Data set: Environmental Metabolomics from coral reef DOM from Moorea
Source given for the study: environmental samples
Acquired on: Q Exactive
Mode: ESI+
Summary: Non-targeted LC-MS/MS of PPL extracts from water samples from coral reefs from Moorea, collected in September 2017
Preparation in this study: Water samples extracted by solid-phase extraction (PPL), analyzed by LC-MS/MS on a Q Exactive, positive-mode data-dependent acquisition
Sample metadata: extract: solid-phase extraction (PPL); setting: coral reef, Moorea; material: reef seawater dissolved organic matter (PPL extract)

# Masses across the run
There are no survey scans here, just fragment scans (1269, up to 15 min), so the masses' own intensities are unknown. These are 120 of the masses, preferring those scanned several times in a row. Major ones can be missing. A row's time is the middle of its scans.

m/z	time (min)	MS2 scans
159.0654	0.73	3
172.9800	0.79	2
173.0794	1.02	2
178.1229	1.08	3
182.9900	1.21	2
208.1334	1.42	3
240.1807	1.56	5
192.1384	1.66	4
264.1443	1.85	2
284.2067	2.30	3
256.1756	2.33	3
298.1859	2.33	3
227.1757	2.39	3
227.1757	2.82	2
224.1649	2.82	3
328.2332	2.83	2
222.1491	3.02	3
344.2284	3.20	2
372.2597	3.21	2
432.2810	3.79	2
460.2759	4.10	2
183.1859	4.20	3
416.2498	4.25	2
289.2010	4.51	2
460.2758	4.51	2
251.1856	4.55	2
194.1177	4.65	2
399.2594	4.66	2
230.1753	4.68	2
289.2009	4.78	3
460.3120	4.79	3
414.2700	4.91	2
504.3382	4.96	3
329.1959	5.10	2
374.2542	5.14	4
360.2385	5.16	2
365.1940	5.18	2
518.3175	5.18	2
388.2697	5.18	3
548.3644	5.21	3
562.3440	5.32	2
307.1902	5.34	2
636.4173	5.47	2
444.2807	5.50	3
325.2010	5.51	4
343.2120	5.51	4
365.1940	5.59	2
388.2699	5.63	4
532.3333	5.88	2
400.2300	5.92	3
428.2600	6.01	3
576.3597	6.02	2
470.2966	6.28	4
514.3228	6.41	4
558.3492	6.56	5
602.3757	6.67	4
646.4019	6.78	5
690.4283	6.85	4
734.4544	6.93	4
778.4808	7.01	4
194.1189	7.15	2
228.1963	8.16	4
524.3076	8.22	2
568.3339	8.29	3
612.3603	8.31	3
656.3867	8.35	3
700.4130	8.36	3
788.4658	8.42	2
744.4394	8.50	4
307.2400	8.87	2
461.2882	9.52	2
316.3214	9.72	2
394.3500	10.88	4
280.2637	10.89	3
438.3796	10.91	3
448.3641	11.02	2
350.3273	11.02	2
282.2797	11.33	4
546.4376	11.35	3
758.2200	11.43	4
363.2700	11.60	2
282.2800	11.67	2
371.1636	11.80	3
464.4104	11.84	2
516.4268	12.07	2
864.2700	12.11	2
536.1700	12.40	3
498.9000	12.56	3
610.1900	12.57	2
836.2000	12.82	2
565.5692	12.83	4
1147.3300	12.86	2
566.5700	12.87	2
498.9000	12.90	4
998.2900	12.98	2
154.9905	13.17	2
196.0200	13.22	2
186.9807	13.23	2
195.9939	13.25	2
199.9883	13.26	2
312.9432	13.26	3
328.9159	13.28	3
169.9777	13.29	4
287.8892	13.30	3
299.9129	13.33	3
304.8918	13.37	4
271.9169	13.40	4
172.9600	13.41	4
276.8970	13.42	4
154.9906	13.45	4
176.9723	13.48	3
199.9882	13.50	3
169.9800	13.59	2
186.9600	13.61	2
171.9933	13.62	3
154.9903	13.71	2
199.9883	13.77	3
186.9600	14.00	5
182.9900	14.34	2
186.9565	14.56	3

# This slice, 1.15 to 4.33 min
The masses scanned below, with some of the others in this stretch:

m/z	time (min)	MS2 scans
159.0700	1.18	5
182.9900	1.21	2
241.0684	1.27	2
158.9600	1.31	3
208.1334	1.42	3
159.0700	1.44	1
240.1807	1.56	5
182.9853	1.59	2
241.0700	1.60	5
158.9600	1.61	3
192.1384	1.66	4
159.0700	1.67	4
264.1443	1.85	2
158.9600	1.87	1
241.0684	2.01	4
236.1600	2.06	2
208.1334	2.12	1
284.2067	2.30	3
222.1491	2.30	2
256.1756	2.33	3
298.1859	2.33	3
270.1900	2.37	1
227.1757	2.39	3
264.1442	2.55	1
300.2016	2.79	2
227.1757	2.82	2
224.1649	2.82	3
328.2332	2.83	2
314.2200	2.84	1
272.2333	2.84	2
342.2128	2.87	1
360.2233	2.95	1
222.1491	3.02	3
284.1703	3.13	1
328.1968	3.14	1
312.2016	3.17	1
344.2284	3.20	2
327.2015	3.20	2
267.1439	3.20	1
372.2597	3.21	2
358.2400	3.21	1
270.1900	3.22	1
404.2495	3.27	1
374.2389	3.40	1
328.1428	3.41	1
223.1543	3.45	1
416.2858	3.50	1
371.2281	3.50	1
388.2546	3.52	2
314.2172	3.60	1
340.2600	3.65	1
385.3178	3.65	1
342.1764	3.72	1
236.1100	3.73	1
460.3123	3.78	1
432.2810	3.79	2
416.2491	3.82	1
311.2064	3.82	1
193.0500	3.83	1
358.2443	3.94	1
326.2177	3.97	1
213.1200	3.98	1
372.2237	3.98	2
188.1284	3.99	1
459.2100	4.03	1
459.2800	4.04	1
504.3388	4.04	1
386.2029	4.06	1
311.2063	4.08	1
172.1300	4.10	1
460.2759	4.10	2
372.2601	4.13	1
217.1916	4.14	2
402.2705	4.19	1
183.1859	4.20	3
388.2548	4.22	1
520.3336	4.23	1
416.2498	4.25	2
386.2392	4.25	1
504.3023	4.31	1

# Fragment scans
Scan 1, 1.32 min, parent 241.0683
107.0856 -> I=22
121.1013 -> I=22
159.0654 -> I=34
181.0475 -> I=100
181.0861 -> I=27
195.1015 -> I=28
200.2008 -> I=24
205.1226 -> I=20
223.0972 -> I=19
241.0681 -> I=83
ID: Likely triacetin, CC(=O)OCC(COC(C)=O)OC(C)=O or a close isomer (C9H14O6, [M+Na]+). Estimated probability 0.82.
Structure candidates for C9H14O6 [M+Na]+, most likely first:
triacetin, CC(=O)OCC(COC(C)=O)OC(C)=O: 0.34
not listed: 0.66
Annotated peaks:
m/z 241.0681 precursor
m/z 181.0475 C7H10NaO4+
m/z 159.0654 C7H11O4+

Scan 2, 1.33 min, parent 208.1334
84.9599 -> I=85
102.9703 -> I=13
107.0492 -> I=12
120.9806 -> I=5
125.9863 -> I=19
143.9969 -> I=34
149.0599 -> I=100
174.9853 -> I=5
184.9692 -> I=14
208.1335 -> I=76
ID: Tentative composition C12H18NO2+.

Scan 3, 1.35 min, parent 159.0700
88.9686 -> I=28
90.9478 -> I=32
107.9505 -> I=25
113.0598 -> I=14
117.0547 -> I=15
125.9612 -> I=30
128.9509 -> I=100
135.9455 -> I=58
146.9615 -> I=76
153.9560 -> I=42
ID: Likely inorganic or metal-containing ion. A better scan would help confirm this. Estimated probability 0.78.

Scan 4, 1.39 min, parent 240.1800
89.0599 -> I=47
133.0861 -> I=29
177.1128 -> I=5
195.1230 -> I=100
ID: [M+NH4]+ of C10H22O5, probably 3,6,9,12-Tetraoxatetradecan-1-ol, CCOCCOCCOCCOCCO. Estimated probability 0.73. Class: Organooxygen compounds.
Structure candidates for C10H22O5 [M+NH4]+, most likely first:
3,6,9,12-Tetraoxatetradecan-1-ol, CCOCCOCCOCCOCCO: 0.73
not listed: 0.27
Annotated peaks:
m/z 195.1230 C8H19O5+
m/z 177.1128 C8H17O4+
m/z 89.0599 C4H9O2+

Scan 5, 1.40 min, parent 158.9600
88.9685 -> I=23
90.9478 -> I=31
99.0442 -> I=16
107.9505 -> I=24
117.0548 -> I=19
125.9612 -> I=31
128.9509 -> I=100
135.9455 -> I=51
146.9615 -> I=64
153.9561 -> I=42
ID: Likely inorganic or metal-containing ion. Estimated probability 0.80.

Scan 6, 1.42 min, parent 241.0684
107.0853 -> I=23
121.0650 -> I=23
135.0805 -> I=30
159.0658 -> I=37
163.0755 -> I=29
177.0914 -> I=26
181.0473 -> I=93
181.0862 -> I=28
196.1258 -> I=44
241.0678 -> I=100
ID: [M+Na]+ of C9H14O6; a weak lead is triacetin, CC(=O)OCC(COC(C)=O)OC(C)=O or something close to it. A better scan would help confirm this. Estimated probability 0.58.
Annotated peaks:
m/z 241.0678 precursor
m/z 181.0473 C7H10NaO4+
m/z 159.0658 C7H11O4+
m/z 121.0650 C8H9O+

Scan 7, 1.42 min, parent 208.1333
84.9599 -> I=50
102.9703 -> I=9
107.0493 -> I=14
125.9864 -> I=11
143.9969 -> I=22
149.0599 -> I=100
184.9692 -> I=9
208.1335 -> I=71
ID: The ion is C12H18NO2+. A better scan would help confirm this. Estimated probability 0.96.
Annotated peaks:
m/z 208.1335 precursor
m/z 149.0599 C9H9O2+
m/z 107.0493 C7H7O+

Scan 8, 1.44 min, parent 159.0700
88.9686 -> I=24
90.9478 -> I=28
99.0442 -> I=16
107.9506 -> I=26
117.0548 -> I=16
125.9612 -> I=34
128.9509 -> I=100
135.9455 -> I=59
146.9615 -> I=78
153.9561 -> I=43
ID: Likely inorganic or metal-containing ion. A better scan would help confirm this. Estimated probability 0.78.

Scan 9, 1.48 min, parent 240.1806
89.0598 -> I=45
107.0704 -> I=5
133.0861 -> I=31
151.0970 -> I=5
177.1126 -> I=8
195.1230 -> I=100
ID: [M+NH4]+ of C10H22O5, probably 3,6,9,12-Tetraoxatetradecan-1-ol, CCOCCOCCOCCOCCO. Estimated probability 0.73. Class: Organooxygen compounds.
Structure candidates for C10H22O5 [M+NH4]+, most likely first:
3,6,9,12-Tetraoxatetradecan-1-ol, CCOCCOCCOCCOCCO: 0.73
not listed: 0.27
Annotated peaks:
m/z 195.1230 C8H19O5+
m/z 177.1126 C8H17O4+
m/z 151.0970 C6H15O4+ (piece *OCCOCCOCCO)
m/z 107.0704 C4H11O3+ (piece *OCCOCCO)
m/z 89.0598 C4H9O2+

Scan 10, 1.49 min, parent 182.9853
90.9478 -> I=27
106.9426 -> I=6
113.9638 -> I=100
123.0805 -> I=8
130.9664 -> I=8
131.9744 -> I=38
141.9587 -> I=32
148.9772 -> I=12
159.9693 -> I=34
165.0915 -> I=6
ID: Likely inorganic or metal-containing ion. A better scan would help confirm this. Estimated probability 0.78.

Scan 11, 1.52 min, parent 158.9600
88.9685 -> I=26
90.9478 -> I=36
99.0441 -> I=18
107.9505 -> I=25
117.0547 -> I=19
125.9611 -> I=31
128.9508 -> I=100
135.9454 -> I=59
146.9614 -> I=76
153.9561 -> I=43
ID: Likely inorganic or metal-containing ion. Estimated probability 0.80.

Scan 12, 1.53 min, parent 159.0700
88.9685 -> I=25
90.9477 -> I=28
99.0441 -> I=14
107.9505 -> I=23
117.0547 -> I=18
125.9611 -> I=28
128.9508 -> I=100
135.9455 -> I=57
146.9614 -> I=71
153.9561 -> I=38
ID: Likely inorganic or metal-containing ion. A better scan would help confirm this. Estimated probability 0.78.

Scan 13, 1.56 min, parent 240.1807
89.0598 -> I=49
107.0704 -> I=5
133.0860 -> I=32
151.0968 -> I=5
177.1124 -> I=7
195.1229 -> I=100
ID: [M+NH4]+ of C10H22O5, probably 3,6,9,12-Tetraoxatetradecan-1-ol, CCOCCOCCOCCOCCO. Estimated probability 0.73. Class: Organooxygen compounds.
Structure candidates for C10H22O5 [M+NH4]+, most likely first:
3,6,9,12-Tetraoxatetradecan-1-ol, CCOCCOCCOCCOCCO: 0.73
not listed: 0.27
Annotated peaks:
m/z 195.1229 C8H19O5+
m/z 177.1124 C8H17O4+
m/z 151.0968 C6H15O4+ (piece *OCCOCCOCCO)
m/z 107.0704 C4H11O3+ (piece *OCCOCCO)
m/z 89.0598 C4H9O2+

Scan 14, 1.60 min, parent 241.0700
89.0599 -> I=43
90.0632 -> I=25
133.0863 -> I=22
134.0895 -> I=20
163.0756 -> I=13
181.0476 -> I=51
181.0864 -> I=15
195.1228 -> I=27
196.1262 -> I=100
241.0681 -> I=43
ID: Tentative composition C11H13O6+. This spectrum alone may not be enough to confirm it. Much of the strong signal is not assigned to this ion.

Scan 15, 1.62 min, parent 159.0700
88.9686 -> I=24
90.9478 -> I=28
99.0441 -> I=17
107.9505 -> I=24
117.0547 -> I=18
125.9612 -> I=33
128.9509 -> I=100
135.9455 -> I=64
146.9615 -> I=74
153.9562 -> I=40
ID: Likely inorganic or metal-containing ion. A better scan would help confirm this. Estimated probability 0.78.

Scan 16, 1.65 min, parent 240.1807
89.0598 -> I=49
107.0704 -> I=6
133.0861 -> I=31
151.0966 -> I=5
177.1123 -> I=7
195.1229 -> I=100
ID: [M+NH4]+ of C10H22O5, probably 3,6,9,12-Tetraoxatetradecan-1-ol, CCOCCOCCOCCOCCO. Estimated probability 0.73. Class: Organooxygen compounds.
Structure candidates for C10H22O5 [M+NH4]+, most likely first:
3,6,9,12-Tetraoxatetradecan-1-ol, CCOCCOCCOCCOCCO: 0.73
not listed: 0.27
Annotated peaks:
m/z 195.1229 C8H19O5+
m/z 177.1123 C8H17O4+
m/z 151.0966 C6H15O4+ (piece *OCCOCCOCCO)
m/z 107.0704 C4H11O3+ (piece *OCCOCCO)
m/z 89.0598 C4H9O2+

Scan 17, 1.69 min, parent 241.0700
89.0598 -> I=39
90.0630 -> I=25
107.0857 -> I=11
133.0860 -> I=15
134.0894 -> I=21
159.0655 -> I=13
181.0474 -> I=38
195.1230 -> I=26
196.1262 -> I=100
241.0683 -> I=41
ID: Tentative composition C11H13O6+. This spectrum alone may not be enough to confirm it. Much of the strong signal is not assigned to this ion.

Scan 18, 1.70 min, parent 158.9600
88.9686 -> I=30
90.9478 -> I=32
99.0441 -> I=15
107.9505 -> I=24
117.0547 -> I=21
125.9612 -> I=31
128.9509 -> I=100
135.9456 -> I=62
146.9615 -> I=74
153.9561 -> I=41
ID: Likely inorganic or metal-containing ion. Estimated probability 0.80.

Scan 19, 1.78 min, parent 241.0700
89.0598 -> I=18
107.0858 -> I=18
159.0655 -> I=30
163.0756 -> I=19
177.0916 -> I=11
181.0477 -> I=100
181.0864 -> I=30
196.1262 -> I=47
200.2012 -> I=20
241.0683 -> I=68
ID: C9H14NaO6+; most likely C9H14O6 as [M+Na]+. No structure assigned. Estimated probability 0.82.
Annotated peaks:
m/z 241.0683 precursor
m/z 181.0477 C7H10NaO4+
m/z 159.0655 C7H11O4+
m/z 89.0598 C4H9O2+

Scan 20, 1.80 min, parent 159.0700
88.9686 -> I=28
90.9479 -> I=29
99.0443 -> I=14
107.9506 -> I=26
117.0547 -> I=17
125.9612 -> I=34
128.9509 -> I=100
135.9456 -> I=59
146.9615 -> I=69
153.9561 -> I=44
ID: Likely inorganic or metal-containing ion. A better scan would help confirm this. Estimated probability 0.78.

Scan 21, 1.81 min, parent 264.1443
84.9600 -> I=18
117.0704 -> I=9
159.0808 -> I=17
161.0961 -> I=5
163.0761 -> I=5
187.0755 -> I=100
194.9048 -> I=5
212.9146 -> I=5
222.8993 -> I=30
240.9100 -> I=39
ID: The ion is C11H22NO6+. A better scan would help confirm this. Much of the strong signal is not assigned to this ion.

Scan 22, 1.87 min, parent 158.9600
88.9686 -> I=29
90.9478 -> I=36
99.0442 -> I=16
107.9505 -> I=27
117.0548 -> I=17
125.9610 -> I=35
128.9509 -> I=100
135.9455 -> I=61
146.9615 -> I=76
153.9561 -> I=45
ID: Likely inorganic or metal-containing ion. Estimated probability 0.80.

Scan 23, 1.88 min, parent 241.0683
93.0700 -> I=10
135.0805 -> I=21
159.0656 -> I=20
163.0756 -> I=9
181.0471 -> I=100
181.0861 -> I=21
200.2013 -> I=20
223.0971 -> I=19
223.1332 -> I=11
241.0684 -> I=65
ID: [M+Na]+ of C9H14O6; a weak lead is triacetin, CC(=O)OCC(COC(C)=O)OC(C)=O or something close to it. Estimated probability 0.64.
Annotated peaks:
m/z 241.0684 precursor
m/z 181.0471 C7H10NaO4+
m/z 159.0656 C7H11O4+
m/z 93.0700 C7H9+

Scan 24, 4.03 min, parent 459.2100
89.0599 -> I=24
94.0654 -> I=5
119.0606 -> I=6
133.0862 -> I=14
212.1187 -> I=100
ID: By mass alone: 133.0862 C6H13O3+, 119.0606 C7H7N2+, 89.0599 C4H9O2+. Commonly read as 89.0599 (polyethylene glycol unit), though other structures fit. Formula candidates: C20H35N4O4S2+ 0.13. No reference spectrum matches.

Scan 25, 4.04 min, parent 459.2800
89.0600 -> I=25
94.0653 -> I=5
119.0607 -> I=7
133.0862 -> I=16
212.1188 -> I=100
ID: The ion is C20H43O11+.

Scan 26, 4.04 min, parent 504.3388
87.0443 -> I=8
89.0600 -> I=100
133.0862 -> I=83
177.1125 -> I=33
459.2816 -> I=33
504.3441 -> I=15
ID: Tentatively CCOCCOCCOCCOCCOCCOCCOCCOCCOCCOCCO (C22H46O11, [M+NH4]+). Estimated probability 0.64. Class: Organooxygen compounds.
Structure candidates for C22H46O11 [M+NH4]+, most likely first:
CCOCCOCCOCCOCCOCCOCCOCCOCCOCCOCCO: 0.64
OCCOCCOCCOCCOCCCCOCCOCCOCCOCCOCCO: 0.03
not listed: 0.33
Annotated peaks:
m/z 504.3441 precursor
m/z 459.2816 C20H43O11+
m/z 177.1125 C8H17O4+
m/z 133.0862 C6H13O3+
m/z 89.0600 C4H9O2+
m/z 87.0443 C4H7O2+

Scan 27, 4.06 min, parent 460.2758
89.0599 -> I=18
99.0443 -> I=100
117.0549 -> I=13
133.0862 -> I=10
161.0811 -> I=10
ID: C19H42NO11+; most likely C19H38O11 as [M+NH4]+. No structure assigned. Estimated probability 0.89.
Annotated peaks:
m/z 161.0811 C7H13O4+
m/z 133.0862 C6H13O3+
m/z 117.0549 C5H9O3+
m/z 99.0443 C5H7O2+
m/z 89.0599 C4H9O2+

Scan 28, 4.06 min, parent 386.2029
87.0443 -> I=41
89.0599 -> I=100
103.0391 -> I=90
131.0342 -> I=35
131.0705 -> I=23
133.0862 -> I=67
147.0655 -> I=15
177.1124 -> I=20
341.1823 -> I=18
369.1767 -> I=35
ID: Tentative composition C15H32NO10+. Estimated probability 0.67.
Annotated peaks:
m/z 369.1767 C15H29O10+
m/z 341.1823 C14H29O9+
m/z 177.1124 C8H17O4+
m/z 147.0655 C6H11O4+
m/z 133.0862 C6H13O3+
m/z 131.0705 C6H11O3+
m/z 131.0342 C5H7O4+
m/z 103.0391 C4H7O3+
m/z 89.0599 C4H9O2+
m/z 87.0443 C4H7O2+

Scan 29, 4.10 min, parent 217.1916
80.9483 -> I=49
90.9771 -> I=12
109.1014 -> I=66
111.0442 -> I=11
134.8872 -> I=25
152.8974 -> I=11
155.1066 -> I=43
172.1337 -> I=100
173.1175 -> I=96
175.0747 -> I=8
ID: The ion at 109.1014 would be the monomer if this is a proton-bound dimer. Mass differences fit C2H7N to 172.1337. By mass alone: 172.1337 C9H18NO2+, 109.1014 C8H13+. No confident formula. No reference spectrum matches.

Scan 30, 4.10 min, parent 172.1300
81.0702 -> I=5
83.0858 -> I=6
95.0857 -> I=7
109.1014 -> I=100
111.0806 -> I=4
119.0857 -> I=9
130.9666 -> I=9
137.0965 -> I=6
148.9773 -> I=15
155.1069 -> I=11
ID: No confident formula. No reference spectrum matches.

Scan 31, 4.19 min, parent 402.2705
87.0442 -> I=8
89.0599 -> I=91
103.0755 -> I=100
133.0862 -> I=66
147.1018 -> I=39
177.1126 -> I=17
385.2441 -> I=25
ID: [M+NH4]+ of C17H36O9, probably COCCOCCOCCOCCOCCOCCOCCOCCO. Estimated probability 0.77. Class: Organooxygen compounds.
Structure candidates for C17H36O9 [M+NH4]+, most likely first:
COCCOCCOCCOCCOCCOCCOCCOCCO: 0.77
not listed: 0.23
Annotated peaks:
m/z 385.2441 C17H37O9+
m/z 177.1126 C8H17O4+
m/z 147.1018 C7H15O3+ (piece *CCOCCOCCOC)
m/z 133.0862 C6H13O3+
m/z 103.0755 C5H11O2+ (piece *CCOCCOC)
m/z 89.0599 C4H9O2+
m/z 87.0442 C4H7O2+

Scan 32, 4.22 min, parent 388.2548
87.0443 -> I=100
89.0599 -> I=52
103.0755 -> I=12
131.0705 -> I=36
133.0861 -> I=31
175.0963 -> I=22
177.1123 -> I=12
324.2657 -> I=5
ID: [M+NH4]+ of C16H34O9; a weak lead is COC(COCCOCCOCCOCCOCCOCCO)OC or something close to it. Estimated probability 0.51. Class: Organooxygen compounds.
Annotated peaks:
m/z 177.1123 C8H17O4+
m/z 175.0963 C8H15O4+
m/z 133.0861 C6H13O3+
m/z 131.0705 C6H11O3+
m/z 103.0755 C5H11O2+
m/z 89.0599 C4H9O2+
m/z 87.0443 C4H7O2+

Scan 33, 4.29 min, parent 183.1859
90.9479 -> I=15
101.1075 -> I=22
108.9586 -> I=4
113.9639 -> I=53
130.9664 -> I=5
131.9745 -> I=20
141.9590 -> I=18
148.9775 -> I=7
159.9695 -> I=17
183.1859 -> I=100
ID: Tentative composition C11H23N2+. A better scan would help confirm this.

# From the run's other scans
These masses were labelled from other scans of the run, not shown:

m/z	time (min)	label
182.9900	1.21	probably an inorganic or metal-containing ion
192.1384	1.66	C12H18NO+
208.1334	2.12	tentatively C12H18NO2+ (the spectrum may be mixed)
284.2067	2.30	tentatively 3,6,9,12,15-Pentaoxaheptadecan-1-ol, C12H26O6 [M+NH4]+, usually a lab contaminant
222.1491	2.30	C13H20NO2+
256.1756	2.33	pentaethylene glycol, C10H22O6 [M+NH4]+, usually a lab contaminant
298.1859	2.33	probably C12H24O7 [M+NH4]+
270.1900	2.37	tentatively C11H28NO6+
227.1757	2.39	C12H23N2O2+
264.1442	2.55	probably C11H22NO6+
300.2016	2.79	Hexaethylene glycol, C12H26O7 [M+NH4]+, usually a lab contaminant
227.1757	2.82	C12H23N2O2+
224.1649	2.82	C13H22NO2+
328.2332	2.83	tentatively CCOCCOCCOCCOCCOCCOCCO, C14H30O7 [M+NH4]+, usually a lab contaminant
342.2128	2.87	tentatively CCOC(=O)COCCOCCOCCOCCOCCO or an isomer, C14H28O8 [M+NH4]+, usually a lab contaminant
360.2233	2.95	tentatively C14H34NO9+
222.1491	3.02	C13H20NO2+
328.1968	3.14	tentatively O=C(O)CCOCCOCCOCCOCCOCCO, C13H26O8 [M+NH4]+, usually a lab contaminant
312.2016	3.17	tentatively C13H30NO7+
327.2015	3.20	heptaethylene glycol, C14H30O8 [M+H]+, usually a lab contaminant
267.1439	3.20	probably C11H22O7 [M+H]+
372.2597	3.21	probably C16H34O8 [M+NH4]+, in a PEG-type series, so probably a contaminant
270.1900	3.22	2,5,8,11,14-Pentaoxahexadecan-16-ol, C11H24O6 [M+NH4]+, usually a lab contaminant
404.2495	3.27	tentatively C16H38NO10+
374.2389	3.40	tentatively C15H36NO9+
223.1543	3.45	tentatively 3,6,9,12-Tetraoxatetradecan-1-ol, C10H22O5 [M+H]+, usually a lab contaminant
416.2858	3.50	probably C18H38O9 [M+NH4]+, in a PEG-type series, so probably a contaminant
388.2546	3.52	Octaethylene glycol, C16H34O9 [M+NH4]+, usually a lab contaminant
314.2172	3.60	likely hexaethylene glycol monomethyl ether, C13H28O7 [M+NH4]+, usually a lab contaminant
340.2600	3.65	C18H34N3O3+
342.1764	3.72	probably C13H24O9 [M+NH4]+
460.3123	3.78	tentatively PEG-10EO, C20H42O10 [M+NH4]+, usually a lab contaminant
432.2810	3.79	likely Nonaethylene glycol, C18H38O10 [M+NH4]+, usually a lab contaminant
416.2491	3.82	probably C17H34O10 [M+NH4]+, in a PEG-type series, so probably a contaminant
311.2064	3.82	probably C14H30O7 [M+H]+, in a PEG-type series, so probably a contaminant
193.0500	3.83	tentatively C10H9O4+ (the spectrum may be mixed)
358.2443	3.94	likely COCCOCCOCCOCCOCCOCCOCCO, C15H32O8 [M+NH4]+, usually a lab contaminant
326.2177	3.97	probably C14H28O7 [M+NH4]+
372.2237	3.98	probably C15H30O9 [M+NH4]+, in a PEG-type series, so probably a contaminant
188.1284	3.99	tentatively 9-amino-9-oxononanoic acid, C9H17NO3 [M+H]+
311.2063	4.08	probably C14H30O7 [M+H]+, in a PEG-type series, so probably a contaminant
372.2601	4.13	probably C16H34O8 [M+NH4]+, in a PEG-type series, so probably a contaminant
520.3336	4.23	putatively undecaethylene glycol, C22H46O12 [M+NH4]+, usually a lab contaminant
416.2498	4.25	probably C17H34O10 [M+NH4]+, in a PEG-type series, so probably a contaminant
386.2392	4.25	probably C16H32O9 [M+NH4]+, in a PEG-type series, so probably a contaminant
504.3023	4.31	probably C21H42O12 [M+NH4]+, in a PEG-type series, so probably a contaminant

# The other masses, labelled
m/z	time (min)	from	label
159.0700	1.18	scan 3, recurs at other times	probably an inorganic or metal-containing ion (perhaps background, or a peak's tail)
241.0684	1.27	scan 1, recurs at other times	likely triacetin or an isomer, C9H14O6 [M+Na]+ (perhaps background, or a peak's tail)
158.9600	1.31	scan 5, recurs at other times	probably an inorganic or metal-containing ion (perhaps background, or a peak's tail)
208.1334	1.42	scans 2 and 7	tentatively C12H18NO2+
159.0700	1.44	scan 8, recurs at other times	probably an inorganic or metal-containing ion (perhaps background, or a peak's tail)
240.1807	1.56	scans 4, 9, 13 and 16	likely 3,6,9,12-Tetraoxatetradecan-1-ol, C10H22O5 [M+NH4]+, usually a lab contaminant
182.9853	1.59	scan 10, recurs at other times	probably an inorganic or metal-containing ion (perhaps background, or a peak's tail)
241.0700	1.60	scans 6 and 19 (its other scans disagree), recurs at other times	tentatively triacetin or an isomer, C9H14O6 [M+Na]+ (perhaps background, or a peak's tail)
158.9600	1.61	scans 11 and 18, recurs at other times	probably an inorganic or metal-containing ion (perhaps background, or a peak's tail)
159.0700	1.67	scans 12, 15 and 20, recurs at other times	probably an inorganic or metal-containing ion (perhaps background, or a peak's tail)
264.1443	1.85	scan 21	probably C11H22NO6+ (the spectrum may be mixed)
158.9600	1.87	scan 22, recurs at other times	probably an inorganic or metal-containing ion (perhaps background, or a peak's tail)
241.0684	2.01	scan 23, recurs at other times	tentatively triacetin or an isomer, C9H14O6 [M+Na]+ (perhaps background, or a peak's tail)
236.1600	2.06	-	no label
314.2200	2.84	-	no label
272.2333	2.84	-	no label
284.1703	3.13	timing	probably [M+NH4]+ of the molecule that gives 267.1439 (C11H22O7)
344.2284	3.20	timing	probably [M+NH4]+ of the molecule that gives 327.2015 (heptaethylene glycol), usually a lab contaminant
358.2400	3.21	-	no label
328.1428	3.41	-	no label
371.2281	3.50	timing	probably [M+H]+ of the molecule that gives 388.2546 (Octaethylene glycol), usually a lab contaminant
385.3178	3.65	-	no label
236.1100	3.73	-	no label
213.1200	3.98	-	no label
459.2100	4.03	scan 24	no label
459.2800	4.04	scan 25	probably C20H43O11+
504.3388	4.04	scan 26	tentatively CCOCCOCCOCCOCCOCCOCCOCCOCCOCCOCCO, C22H46O11 [M+NH4]+, usually a lab contaminant
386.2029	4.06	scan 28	tentatively C15H32NO10+
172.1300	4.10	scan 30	no label
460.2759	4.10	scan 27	probably C19H38O11 [M+NH4]+, in a PEG-type series, so probably a contaminant
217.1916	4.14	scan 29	no label
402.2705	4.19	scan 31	likely COCCOCCOCCOCCOCCOCCOCCOCCO, C17H36O9 [M+NH4]+, usually a lab contaminant
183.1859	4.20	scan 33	tentatively C11H23N2+
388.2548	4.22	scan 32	tentatively COC(COCCOCCOCCOCCOCCOCCO)OC or an isomer, C16H34O9 [M+NH4]+, usually a lab contaminant

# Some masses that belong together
- At 3.20 min, 2 masses probably come from one molecule, heptaethylene glycol (C14H30O8), usually a lab contaminant: 327.2015 [M+H]+ and 344.2284 [M+NH4]+.
- At 3.20 min, 2 masses probably come from one molecule, C11H22O7: 267.1439 [M+H]+ and 284.1703 [M+NH4]+.
- At 3.52 min, 2 masses probably come from one molecule, Octaethylene glycol (C16H34O9), usually a lab contaminant: 388.2546 [M+NH4]+ and 371.2281 [M+H]+.